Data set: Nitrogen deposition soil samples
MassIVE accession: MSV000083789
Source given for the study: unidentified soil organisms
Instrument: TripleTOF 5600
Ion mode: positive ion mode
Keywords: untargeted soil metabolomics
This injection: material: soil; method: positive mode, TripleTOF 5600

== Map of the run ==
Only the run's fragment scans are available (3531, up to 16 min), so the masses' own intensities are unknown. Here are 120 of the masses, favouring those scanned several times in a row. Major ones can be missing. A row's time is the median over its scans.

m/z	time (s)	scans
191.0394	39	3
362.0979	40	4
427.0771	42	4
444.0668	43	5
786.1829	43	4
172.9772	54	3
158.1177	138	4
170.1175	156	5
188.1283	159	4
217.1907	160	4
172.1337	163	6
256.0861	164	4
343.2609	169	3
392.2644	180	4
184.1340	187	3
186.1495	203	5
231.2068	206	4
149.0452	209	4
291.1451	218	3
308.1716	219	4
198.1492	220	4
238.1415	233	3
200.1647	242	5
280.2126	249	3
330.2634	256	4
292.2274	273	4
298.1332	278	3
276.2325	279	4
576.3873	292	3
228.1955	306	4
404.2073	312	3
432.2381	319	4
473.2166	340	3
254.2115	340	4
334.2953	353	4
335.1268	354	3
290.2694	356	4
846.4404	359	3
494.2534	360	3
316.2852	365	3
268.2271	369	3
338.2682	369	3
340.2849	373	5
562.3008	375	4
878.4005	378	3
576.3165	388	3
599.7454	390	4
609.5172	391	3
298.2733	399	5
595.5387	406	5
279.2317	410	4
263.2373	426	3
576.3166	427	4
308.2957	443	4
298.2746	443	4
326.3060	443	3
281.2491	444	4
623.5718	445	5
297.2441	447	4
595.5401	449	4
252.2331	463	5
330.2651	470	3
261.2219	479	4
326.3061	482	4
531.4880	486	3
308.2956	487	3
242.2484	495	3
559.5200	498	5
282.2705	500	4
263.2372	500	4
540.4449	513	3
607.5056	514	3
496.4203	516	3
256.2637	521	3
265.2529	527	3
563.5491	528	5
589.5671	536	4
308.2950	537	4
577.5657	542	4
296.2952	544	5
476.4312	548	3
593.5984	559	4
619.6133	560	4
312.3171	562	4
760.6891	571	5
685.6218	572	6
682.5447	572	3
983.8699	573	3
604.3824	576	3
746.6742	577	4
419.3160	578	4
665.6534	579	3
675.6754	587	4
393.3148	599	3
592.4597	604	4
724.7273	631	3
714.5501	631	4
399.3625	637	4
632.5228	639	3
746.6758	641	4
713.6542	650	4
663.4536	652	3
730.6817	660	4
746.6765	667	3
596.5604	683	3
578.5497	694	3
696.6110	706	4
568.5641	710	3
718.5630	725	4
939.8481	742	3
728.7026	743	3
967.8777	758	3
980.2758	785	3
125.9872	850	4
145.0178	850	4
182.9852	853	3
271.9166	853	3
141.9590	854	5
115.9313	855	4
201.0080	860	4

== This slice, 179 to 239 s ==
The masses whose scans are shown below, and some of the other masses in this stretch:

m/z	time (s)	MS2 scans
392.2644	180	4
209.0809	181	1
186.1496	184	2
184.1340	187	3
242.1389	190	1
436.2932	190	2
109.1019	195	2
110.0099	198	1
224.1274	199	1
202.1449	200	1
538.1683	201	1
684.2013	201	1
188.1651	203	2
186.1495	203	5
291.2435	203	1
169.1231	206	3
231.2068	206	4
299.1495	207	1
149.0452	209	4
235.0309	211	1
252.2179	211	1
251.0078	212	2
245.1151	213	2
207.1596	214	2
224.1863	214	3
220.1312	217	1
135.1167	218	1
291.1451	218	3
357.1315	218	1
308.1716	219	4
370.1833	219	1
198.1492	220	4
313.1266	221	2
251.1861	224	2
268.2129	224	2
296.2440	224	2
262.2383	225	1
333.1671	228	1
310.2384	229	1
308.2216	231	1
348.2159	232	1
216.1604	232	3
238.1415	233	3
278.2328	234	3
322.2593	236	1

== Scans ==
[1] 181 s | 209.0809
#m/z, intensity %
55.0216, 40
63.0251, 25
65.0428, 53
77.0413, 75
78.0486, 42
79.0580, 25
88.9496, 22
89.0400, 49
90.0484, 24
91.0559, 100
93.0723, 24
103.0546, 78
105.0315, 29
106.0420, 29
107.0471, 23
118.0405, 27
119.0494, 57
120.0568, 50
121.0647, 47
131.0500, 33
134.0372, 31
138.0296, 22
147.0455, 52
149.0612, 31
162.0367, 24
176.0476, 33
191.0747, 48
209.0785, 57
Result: Small ions: 103.0546 C8H7+, 89.0400 C7H5+. No formula scored well. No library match.

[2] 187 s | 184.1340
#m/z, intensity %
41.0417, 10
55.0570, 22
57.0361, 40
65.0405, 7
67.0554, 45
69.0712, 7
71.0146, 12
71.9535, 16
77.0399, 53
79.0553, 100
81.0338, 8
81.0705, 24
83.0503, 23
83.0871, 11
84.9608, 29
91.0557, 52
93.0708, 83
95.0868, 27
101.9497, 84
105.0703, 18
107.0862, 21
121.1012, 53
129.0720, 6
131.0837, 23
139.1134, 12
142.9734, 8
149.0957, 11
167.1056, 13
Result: The ion is C10H18NO2+. (p = 0.98).
Peak assignments: 149.0957 C10H13O+ (H2O + NH3 lost); 121.1012 C9H13+ (CH5NO2 lost); 107.0862 C8H11+ (C2H7NO2 lost); 105.0703 C8H9+; 95.0868 C7H11+ (C3H7NO2 lost); 93.0708 C7H9+ (C3H9NO2 lost); 91.0557 C7H7+; 83.0503 C5H7O+ (C5H11NO lost); 81.0705 C6H9+ (C4H9NO2 lost); 81.0338 C5H5O+ (C5H13NO lost); 79.0553 C6H7+ (C4H11NO2 lost); 77.0399 C6H5+; 69.0712 C5H9+ (C5H9NO2 lost); 67.0554 C5H7+ (C5H11NO2 lost)

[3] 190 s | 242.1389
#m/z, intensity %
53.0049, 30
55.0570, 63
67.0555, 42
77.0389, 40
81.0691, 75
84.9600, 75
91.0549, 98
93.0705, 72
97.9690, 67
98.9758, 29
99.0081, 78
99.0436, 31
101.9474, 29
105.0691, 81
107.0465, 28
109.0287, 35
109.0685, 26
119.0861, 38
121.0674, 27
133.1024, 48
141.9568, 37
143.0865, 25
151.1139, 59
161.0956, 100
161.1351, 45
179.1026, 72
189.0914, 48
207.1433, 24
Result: Best ion formula, uncertain: C12H20NO4+. (p = 0.90).
Peak assignments: 189.0914 C12H13O2+ (2 H2O + NH3 lost); 161.0956 C11H13O+; 143.0865 C11H11+; 133.1024 C10H13+ (C2H7NO4 lost); 119.0861 C9H11+ (C3H9NO4 lost); 109.0287 C6H5O2+ (C6H15NO2 lost); 105.0691 C8H9+ (C4H11NO4 lost); 99.0436 C5H7O2+ (C7H13NO2 lost); 99.0081 C4H3O3+ (C8H17NO lost); 93.0705 C7H9+ (C5H11NO4 lost); 91.0549 C7H7+ (C5H13NO4 lost); 81.0691 C6H9+ (C6H11NO4 lost); 77.0389 C6H5+ (C6H15NO4 lost); 67.0555 C5H7+ (C7H13NO4 lost)

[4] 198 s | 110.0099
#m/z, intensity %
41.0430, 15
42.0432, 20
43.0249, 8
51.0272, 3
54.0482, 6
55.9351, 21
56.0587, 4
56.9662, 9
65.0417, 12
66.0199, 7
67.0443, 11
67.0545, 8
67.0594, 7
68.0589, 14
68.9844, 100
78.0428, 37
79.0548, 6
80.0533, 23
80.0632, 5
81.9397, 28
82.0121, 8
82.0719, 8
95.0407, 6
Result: No formula scored well. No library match.

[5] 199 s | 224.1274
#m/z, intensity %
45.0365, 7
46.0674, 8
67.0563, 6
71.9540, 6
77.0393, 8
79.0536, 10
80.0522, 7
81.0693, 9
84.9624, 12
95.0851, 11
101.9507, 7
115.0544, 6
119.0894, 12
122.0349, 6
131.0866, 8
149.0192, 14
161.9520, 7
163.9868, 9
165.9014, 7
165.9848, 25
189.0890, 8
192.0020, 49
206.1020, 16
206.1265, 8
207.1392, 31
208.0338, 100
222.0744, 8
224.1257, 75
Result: The ion is C10H19NNaO3+. Another ion of the same compound would help confirm this. Some main peaks are unassigned, so the spectrum may be mixed.

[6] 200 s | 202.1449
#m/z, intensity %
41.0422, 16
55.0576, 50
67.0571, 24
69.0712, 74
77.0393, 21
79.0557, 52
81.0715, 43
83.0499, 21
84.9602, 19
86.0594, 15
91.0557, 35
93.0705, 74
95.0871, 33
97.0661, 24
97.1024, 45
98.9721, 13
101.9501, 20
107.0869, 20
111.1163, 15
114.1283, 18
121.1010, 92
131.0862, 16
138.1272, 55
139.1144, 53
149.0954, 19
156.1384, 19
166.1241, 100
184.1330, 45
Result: The ion is C10H20NO3+. (p = 1.00). Likely class: Fatty Acyls.
Peak assignments: 184.1330 C10H18NO2+ (H2O lost); 166.1241 C10H16NO+ (2 H2O lost); 156.1384 C9H18NO+ (CH2O2 lost); 149.0954 C10H13O+ (2 H2O + NH3 lost); 138.1272 C9H16N+ (CH2O2 + H2O lost); 131.0862 C10H11+; 121.1010 C9H13+; 114.1283 C7H16N+ (C3H4O3 lost); 111.1163 C8H15+ (C2H5NO3 lost); 107.0869 C8H11+; 97.1024 C7H13+ (C3H7NO3 lost); 97.0661 C6H9O+ (C4H11NO2 lost); 93.0705 C7H9+; 91.0557 C7H7+; 86.0594 C4H8NO+ (C6H12O2 lost); 83.0499 C5H7O+ (C5H13NO2 lost); 79.0557 C6H7+; 77.0393 C6H5+; 69.0712 C5H9+ (C5H11NO3 lost)

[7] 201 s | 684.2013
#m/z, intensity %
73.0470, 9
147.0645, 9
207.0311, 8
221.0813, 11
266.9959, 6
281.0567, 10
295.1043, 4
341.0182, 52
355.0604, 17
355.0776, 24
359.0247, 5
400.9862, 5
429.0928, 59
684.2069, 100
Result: Reads as siloxane background ion. (p = 0.95)

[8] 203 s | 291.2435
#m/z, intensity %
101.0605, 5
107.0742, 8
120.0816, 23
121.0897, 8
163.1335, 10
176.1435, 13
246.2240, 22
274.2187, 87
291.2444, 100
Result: C18H31N2O+; most likely C18H30N2O as [M+H]+. No structure assigned. (p = 0.75). Likely class: Pyridines and derivatives.
Peak assignments: 291.2444 C18H31N2O+ precursor; 274.2187 C18H28NO+ (NH3 lost); 246.2240 C17H28N+ (CH3NO lost); 176.1435 C12H18N+ (C6H13NO lost); 120.0816 C8H10N+ (C10H21NO lost)

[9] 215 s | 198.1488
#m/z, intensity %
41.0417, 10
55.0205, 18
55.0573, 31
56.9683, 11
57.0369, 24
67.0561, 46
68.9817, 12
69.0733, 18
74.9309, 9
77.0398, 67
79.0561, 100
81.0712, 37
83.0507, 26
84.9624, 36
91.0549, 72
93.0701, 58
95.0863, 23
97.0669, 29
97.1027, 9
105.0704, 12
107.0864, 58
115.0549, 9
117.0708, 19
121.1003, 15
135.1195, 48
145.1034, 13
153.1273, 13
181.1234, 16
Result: The ion is C11H20NO2+. A better scan would help confirm this.

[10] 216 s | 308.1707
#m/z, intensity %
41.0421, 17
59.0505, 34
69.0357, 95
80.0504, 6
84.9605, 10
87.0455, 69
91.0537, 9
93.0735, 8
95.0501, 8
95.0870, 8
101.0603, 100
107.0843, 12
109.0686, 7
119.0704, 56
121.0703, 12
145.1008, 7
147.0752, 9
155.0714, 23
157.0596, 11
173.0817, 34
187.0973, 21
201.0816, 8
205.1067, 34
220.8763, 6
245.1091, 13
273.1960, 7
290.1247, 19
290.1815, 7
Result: C13H26NO7+; most likely C13H22O7 as [M+NH4]+. No structure assigned. (p = 0.95). Likely class: Carboxylic acids and derivatives.
Peak assignments: 205.1067 C9H17O5+ (C4H9NO2 lost); 187.0973 C9H15O4+ (C4H11NO3 lost); 173.0817 C8H13O4+ (C5H13NO3 lost); 155.0714 C8H11O3+; 145.1008 C11H13+; 119.0704 C5H11O3+ (C8H15NO4 lost); 101.0603 C5H9O2+; 95.0870 C7H11+; 95.0501 C6H7O+; 91.0537 C7H7+; 87.0455 C4H7O2+; 59.0505 C3H7O+
Structure candidates for C13H22O7 [M+NH4]+, most likely first: COC(=O)CC(C)OC(=O)CC(C)OC(=O)CC(C)O: 0.46; something else: 0.54

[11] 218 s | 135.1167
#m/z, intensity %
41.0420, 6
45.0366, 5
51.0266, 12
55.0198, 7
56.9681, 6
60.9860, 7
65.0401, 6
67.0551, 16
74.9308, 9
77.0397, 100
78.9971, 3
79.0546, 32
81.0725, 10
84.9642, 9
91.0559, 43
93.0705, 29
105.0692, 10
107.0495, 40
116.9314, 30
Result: The ion is C10H15+. (p = 1.00).
Peak assignments: 105.0692 C8H9+ (C2H6 lost); 93.0705 C7H9+ (C3H6 lost); 79.0546 C6H7+ (C4H8 lost); 77.0397 C6H5+ (C4H10 lost); 67.0551 C5H7+ (C5H8 lost)

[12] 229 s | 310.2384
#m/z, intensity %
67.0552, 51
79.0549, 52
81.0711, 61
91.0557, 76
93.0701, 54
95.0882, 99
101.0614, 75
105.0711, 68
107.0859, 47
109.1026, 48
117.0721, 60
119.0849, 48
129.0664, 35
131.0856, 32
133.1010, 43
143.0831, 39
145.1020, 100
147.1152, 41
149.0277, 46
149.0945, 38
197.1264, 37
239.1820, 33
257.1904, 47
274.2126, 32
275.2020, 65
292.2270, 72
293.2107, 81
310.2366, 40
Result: The ion is C18H32NO3+. (p = 0.96).
Peak assignments: 310.2366 C18H32NO3+ precursor; 293.2107 C18H29O3+ (NH3 lost); 292.2270 C18H30NO2+ (H2O lost); 275.2020 C18H27O2+ (H2O + NH3 lost); 257.1904 C18H25O+ (2 H2O + NH3 lost); 145.1020 C11H13+; 133.1010 C10H13+ (C8H19NO3 lost); 131.0856 C10H11+; 119.0849 C9H11+ (C9H21NO3 lost); 109.1026 C8H13+; 107.0859 C8H11+; 105.0711 C8H9+; 93.0701 C7H9+; 91.0557 C7H7+; 81.0711 C6H9+; 79.0549 C6H7+; 67.0552 C5H7+

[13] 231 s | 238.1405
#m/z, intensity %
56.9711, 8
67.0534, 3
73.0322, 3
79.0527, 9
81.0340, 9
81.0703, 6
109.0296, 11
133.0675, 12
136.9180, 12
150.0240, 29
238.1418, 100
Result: The ion is C11H21NNaO3+. Another ion of the same compound would help confirm this.

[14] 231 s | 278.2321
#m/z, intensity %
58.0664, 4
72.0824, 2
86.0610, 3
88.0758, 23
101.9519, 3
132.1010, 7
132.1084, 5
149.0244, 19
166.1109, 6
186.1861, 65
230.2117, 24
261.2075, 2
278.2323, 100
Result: C14H32NO4+; most likely C14H31NO4 as [M+H]+. No structure assigned. (p = 0.88). Likely class: Organonitrogen compounds.
Peak assignments: 278.2323 C14H32NO4+ precursor; 230.2117 C13H28NO2+ (CH4O2 lost); 186.1861 C11H24NO+ (C3H8O3 lost); 132.1010 C6H14NO2+ (C8H18O2 lost); 88.0758 C4H10NO+ (C10H22O3 lost); 86.0610 C4H8NO+; 58.0664 C3H8N+
Structure candidates for C14H31NO4 [M+H]+, most likely first: CCCCCCCC[N+]([O-])(CCO)CCOCCO (in silico): 0.18; 3-[2,3-dihydroxypropyl(octyl)amino]propane-1,2-diol, CCCCCCCCN(CC(O)CO)CC(O)CO: 0.04; something else: 0.78

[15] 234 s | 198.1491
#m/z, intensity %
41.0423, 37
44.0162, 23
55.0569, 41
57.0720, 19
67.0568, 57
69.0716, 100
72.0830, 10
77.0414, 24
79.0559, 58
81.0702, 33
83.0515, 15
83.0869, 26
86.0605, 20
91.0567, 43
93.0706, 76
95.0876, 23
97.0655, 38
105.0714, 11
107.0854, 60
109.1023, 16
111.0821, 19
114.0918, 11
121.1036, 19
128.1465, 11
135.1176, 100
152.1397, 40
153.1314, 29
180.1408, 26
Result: The ion is C11H20NO2+. A better scan would help confirm this. Some main peaks are unassigned, so the spectrum may be mixed.

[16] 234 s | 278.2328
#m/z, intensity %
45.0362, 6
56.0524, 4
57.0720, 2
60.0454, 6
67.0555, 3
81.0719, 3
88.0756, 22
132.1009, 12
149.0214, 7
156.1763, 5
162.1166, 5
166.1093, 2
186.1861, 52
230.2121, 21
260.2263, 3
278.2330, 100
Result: C14H32NO4+; most likely C14H31NO4 as [M+H]+. No structure assigned. (p = 0.87). Likely class: Organonitrogen compounds.
Peak assignments: 278.2330 C14H32NO4+ precursor; 230.2121 C13H28NO2+ (CH4O2 lost); 186.1861 C11H24NO+ (C3H8O3 lost); 156.1763 C10H22N+ (C4H10O4 lost); 88.0756 C4H10NO+ (C10H22O3 lost); 67.0555 C5H7+; 60.0454 C2H6NO+
Structure candidates for C14H31NO4 [M+H]+, most likely first: CCCCCCCC[N+]([O-])(CCO)CCOCCO (in silico): 0.18; 3-[2,3-dihydroxypropyl(octyl)amino]propane-1,2-diol, CCCCCCCCN(CC(O)CO)CC(O)CO: 0.04; something else: 0.78

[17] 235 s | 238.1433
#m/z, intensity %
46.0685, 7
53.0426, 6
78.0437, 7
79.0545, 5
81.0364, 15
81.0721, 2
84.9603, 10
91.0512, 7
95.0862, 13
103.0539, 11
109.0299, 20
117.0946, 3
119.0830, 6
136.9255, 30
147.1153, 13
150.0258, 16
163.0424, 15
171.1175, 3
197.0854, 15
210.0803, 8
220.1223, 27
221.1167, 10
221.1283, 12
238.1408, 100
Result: The ion is C11H21NNaO3+. Another ion of the same compound would help confirm this.

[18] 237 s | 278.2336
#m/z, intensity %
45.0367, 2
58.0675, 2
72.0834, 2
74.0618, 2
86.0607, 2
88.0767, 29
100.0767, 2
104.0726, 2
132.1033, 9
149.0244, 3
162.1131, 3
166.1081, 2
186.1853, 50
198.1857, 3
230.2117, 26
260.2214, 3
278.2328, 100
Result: C14H32NO4+; most likely C14H31NO4 as [M+H]+. No structure assigned. (p = 0.91). Likely class: Organonitrogen compounds.
Peak assignments: 278.2328 C14H32NO4+ precursor; 260.2214 C14H30NO3+ (H2O lost); 230.2117 C13H28NO2+ (CH4O2 lost); 198.1857 C12H24NO+; 186.1853 C11H24NO+ (C3H8O3 lost); 166.1081 C6H16NO4+ (C8H16 lost); 162.1131 C7H16NO3+ (C7H16O lost); 132.1033 C6H14NO2+ (C8H18O2 lost); 88.0767 C4H10NO+ (C10H22O3 lost); 86.0607 C4H8NO+
Structure candidates for C14H31NO4 [M+H]+, most likely first: CCCCCCCC[N+]([O-])(CCO)CCOCCO (in silico): 0.18; 3-[2,3-dihydroxypropyl(octyl)amino]propane-1,2-diol, CCCCCCCCN(CC(O)CO)CC(O)CO: 0.04; something else: 0.78

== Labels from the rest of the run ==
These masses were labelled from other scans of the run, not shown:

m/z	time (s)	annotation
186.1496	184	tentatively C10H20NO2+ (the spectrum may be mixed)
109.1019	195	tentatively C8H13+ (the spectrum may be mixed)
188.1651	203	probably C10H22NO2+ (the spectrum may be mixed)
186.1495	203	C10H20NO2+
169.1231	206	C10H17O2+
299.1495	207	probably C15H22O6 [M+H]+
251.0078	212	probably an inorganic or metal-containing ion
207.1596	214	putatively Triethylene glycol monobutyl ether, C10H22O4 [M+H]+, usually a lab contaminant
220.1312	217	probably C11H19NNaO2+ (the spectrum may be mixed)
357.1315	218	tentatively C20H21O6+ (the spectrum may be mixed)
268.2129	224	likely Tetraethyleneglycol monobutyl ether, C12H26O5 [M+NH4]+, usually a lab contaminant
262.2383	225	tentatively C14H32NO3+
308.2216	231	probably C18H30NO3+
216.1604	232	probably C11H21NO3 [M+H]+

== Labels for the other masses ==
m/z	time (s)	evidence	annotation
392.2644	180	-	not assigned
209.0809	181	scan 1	not assigned
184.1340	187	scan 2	C10H18NO2+
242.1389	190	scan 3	tentatively C12H20NO4+
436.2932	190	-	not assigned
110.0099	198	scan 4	not assigned
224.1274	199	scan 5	probably C10H19NNaO3+ (the spectrum may be mixed)
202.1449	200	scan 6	C10H20NO3+
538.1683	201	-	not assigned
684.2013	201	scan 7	probably a siloxane background ion
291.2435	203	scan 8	probably C18H30N2O [M+H]+
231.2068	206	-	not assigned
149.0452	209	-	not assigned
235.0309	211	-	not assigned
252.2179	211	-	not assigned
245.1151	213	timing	probably [M+K]+ of the molecule that gives 207.1596 (putatively Triethylene glycol monobutyl ether), usually a lab contaminant
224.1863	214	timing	probably [M+NH4]+ of the molecule that gives 207.1596 (putatively Triethylene glycol monobutyl ether), usually a lab contaminant
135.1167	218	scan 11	C10H15+
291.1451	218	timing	probably [M+H]+ of the molecule that gives 308.1716 (C13H22O7)
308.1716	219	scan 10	probably C13H22O7 [M+NH4]+
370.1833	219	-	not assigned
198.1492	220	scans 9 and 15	probably C11H20NO2+
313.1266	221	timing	probably [M+Na]+ of the molecule that gives 308.1716 (C13H22O7)
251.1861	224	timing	probably [M+H]+ of the molecule that gives 268.2129 (likely Tetraethyleneglycol monobutyl ether), usually a lab contaminant
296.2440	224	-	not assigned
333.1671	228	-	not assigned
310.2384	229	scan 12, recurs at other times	C18H32NO3+ (perhaps background, or a peak's tail)
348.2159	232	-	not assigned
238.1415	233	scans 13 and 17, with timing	probably [M+Na]+ of the molecule that gives 216.1604 (C11H21NO3)
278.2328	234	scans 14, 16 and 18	probably C14H31NO4 [M+H]+
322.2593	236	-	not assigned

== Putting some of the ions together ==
- At 214 s, 3 masses probably come from one molecule, putatively Triethylene glycol monobutyl ether (C10H22O4), usually a lab contaminant: 207.1596 [M+H]+, 224.1863 [M+NH4]+ and 245.1151 [M+K]+.
- At 219 s, 3 masses probably come from one molecule, C13H22O7: 308.1716 [M+NH4]+, 291.1451 [M+H]+ and 313.1266 [M+Na]+.
- At 224 s, 2 masses probably come from one molecule, likely Tetraethyleneglycol monobutyl ether (C12H26O5), usually a lab contaminant: 268.2129 [M+NH4]+ and 251.1861 [M+H]+.
- At 232 s, 2 masses probably come from one molecule, C11H21NO3: 216.1604 [M+H]+ and 238.1415 [M+Na]+.